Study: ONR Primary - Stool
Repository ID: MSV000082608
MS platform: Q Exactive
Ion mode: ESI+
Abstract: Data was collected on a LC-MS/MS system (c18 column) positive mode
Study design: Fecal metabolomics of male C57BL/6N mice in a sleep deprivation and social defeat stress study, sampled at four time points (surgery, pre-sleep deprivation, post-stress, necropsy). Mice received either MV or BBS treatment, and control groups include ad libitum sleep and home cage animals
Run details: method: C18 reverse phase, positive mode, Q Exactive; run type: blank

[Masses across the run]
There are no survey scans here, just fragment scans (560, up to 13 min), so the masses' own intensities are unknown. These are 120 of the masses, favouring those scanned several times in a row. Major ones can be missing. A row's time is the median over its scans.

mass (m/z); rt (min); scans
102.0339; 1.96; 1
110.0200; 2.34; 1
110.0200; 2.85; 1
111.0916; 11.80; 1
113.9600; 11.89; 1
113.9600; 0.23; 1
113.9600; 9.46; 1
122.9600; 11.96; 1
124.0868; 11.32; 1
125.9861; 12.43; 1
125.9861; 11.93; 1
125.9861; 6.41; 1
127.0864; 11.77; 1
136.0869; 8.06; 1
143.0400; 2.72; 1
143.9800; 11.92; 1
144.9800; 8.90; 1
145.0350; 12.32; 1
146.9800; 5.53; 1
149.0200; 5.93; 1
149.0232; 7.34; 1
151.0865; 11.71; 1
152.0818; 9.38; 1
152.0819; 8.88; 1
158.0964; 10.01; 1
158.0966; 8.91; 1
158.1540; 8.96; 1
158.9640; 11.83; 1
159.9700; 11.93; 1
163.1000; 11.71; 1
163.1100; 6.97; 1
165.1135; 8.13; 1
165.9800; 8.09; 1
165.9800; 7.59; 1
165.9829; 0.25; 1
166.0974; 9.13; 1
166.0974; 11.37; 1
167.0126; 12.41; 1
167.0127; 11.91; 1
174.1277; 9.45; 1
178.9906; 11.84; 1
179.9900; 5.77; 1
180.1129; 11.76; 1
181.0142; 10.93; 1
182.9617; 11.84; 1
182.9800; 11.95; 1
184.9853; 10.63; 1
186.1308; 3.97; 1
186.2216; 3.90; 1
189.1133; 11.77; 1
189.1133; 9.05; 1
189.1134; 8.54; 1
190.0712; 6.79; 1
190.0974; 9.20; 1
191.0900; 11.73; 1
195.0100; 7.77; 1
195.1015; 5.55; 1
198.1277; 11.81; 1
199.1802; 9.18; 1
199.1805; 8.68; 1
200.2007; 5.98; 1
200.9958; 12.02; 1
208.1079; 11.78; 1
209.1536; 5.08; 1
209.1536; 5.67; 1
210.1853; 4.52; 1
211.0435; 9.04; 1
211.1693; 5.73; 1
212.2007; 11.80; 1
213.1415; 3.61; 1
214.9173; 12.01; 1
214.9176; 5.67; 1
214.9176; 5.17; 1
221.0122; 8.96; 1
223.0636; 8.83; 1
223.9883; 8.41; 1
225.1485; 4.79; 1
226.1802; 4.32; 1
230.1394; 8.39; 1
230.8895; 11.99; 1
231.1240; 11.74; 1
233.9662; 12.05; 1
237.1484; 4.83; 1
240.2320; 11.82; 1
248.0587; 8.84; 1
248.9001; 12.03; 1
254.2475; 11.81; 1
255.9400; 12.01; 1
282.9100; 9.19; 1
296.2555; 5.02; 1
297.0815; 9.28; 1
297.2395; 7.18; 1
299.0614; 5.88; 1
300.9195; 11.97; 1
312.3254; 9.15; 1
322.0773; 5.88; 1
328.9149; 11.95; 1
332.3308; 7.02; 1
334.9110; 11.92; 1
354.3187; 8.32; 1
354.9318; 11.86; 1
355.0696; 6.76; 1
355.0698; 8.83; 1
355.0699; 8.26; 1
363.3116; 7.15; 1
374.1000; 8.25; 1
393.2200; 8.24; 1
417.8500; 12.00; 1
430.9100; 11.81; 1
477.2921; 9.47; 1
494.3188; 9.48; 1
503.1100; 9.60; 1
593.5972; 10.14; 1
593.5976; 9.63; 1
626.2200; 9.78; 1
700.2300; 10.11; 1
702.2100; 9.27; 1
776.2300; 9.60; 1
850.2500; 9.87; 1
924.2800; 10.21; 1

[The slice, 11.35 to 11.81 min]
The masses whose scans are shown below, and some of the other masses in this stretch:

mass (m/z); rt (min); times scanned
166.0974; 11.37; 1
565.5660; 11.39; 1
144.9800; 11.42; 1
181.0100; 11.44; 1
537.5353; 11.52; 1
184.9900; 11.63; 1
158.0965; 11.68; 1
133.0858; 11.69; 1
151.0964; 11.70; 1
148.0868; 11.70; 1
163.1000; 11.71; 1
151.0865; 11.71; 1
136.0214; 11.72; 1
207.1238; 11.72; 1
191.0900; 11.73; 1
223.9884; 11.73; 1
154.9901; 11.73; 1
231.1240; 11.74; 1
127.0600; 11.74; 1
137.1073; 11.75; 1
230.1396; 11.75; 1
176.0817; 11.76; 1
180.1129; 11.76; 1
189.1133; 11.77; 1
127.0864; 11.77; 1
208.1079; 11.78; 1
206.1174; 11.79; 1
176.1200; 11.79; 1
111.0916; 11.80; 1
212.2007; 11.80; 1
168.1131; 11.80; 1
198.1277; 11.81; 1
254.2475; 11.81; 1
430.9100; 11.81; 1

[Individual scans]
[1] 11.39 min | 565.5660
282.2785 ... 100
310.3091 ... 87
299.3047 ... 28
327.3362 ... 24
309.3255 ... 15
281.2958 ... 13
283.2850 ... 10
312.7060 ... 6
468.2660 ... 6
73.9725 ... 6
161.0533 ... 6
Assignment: Likely N-[2-(hexadecanoylamino)ethyl]octadecanamide, CCCCCCCCCCCCCCCCCC(=O)NCCNC(=O)CCCCCCCCCCCCCCC or a close isomer (C36H72N2O2, [M+H]+). Likely class: Fatty Acyls.
Fragment ions: 281.2958 = C18H37N2+; 282.2785 = C18H36NO+; 299.3047 = C18H39N2O+; 309.3255 = C20H41N2+; 310.3091 = C20H40NO+; 327.3362 = C20H43N2O+

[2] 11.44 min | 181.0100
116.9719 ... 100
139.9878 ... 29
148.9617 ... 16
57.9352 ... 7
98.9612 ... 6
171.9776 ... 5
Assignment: Likely inorganic or metal-containing ion.

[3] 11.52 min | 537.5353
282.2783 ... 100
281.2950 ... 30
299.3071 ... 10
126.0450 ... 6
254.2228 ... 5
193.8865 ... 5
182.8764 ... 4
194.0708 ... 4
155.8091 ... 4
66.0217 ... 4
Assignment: Likely N-[2-(hexadecanoylamino)ethyl]hexadecanamide, CCCCCCCCCCCCCCCC(=O)NCCNC(=O)CCCCCCCCCCCCCCC or a close isomer (C34H68N2O2, [M+H]+).
Fragment ions: 281.2950 = C18H37N2+; 282.2783 = C18H36NO+

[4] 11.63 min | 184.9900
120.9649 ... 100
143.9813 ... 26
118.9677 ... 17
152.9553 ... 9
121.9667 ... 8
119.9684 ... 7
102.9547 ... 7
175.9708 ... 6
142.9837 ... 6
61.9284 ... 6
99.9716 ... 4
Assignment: Likely inorganic or metal-containing ion.

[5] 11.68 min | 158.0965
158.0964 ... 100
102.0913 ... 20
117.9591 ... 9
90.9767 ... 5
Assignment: Likely inorganic or metal-containing ion. A better scan would help confirm this.

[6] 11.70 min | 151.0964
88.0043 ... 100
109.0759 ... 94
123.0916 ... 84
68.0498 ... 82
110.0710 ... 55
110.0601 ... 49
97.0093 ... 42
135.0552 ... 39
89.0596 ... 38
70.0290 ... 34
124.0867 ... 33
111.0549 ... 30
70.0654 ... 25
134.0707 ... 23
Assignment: Mass differences fit NH3 to 134.0707, HCN to 124.0867. Formula: undetermined. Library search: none.

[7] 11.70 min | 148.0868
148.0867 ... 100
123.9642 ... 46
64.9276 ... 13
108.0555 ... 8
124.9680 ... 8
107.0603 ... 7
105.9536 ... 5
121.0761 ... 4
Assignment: C8H10N3+; most likely C8H9N3 as [M+H]+. No structure assigned.

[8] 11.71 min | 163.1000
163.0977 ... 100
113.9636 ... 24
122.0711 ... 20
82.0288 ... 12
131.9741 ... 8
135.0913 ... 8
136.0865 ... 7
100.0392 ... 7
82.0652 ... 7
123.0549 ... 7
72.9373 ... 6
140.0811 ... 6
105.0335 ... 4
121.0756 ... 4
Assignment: Formula: undetermined. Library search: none.

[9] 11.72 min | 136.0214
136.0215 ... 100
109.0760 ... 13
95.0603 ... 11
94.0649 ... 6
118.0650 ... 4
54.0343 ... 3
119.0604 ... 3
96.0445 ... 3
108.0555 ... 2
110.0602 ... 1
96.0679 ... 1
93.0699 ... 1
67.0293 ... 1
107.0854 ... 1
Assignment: Formula: undetermined. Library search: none.

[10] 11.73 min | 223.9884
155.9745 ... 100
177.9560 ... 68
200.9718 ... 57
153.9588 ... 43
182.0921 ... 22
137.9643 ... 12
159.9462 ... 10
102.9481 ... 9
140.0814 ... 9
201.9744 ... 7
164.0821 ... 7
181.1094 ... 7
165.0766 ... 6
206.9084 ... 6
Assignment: Likely inorganic or metal-containing ion.

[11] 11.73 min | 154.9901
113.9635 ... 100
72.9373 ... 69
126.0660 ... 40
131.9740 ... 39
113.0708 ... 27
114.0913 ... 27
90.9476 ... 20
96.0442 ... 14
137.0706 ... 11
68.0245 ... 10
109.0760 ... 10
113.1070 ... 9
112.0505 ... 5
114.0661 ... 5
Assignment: Likely iron adduct ion: FeC4H7N2O+.

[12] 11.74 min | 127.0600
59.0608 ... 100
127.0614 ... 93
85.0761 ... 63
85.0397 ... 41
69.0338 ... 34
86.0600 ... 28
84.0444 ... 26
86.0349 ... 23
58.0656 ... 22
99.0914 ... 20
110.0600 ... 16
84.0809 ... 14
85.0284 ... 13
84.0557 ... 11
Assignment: C4H7N4O+; most likely C4H6N4O as [M+H]+. No structure assigned.

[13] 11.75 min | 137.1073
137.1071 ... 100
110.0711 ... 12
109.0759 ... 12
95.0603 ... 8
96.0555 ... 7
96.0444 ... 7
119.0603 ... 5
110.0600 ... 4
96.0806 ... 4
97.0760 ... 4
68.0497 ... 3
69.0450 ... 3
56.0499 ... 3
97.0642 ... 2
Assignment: Ion formula C8H13N2+; adduct and structure open.
Fragment ions: 56.0499 = C3H6N+ (loss of C5H7N); 68.0497 = C4H6N+ (loss of C4H7N); 69.0450 = C3H5N2+ (loss of C5H8); 95.0603 = C5H7N2+ (loss of C3H6); 96.0806 = C6H10N+ (loss of C2H3N); 97.0760 = C5H9N2+ (loss of C3H4); 109.0759 = C6H9N2+ (loss of C2H4); 137.1071 = C8H13N2+ (precursor)

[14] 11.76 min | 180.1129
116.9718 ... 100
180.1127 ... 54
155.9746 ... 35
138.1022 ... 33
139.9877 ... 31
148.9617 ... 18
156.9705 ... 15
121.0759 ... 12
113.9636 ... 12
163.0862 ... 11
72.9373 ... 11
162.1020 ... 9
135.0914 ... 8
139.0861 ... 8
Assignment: Ion formula probably C9H14N3O+. Much of the strong signal is not assigned to this ion.

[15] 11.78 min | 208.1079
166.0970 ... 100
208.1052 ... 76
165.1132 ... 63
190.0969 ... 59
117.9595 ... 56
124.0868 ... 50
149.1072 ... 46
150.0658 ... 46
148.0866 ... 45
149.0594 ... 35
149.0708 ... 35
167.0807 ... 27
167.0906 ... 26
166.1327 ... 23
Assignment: Mass differences fit H2O to 190.0969, C2H2O to 166.0970, C2H4O2 to 148.0866. Formula: undetermined. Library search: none.

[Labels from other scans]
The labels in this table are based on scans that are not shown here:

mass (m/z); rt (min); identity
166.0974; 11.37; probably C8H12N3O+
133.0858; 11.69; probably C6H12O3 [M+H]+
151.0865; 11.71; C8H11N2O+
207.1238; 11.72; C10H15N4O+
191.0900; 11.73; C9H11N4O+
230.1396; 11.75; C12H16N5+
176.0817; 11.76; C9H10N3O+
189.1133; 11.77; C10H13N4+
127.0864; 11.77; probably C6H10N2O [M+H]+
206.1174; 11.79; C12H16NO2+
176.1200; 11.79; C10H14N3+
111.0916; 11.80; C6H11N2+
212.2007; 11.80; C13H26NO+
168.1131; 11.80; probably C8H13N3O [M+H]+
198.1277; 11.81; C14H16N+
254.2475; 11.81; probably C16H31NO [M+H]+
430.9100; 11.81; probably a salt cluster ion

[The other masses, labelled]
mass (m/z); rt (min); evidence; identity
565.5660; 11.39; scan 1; likely N-[2-(hexadecanoylamino)ethyl]octadecanamide or an isomer, C36H72N2O2 [M+H]+, usually a lab contaminant
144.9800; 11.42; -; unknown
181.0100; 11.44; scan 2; probably an inorganic or metal-containing ion
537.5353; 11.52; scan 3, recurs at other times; likely N-[2-(hexadecanoylamino)ethyl]hexadecanamide or an isomer, C34H68N2O2 [M+H]+, usually a lab contaminant (perhaps background, or a peak's tail)
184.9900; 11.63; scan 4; probably an inorganic or metal-containing ion
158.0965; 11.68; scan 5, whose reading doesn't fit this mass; unknown
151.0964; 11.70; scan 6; unknown
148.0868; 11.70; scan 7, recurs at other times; probably C8H9N3 [M+H]+ (perhaps background, or a peak's tail)
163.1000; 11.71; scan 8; unknown
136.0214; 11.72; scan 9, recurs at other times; unknown (perhaps background, or a peak's tail)
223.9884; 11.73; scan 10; probably an inorganic or metal-containing ion
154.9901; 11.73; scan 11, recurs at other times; probably an iron adduct ion (perhaps background, or a peak's tail)
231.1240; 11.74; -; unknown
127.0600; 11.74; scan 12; probably C4H6N4O [M+H]+
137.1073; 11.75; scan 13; C8H13N2+
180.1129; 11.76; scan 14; tentatively C9H14N3O+ (the spectrum may be mixed)
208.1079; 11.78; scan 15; unknown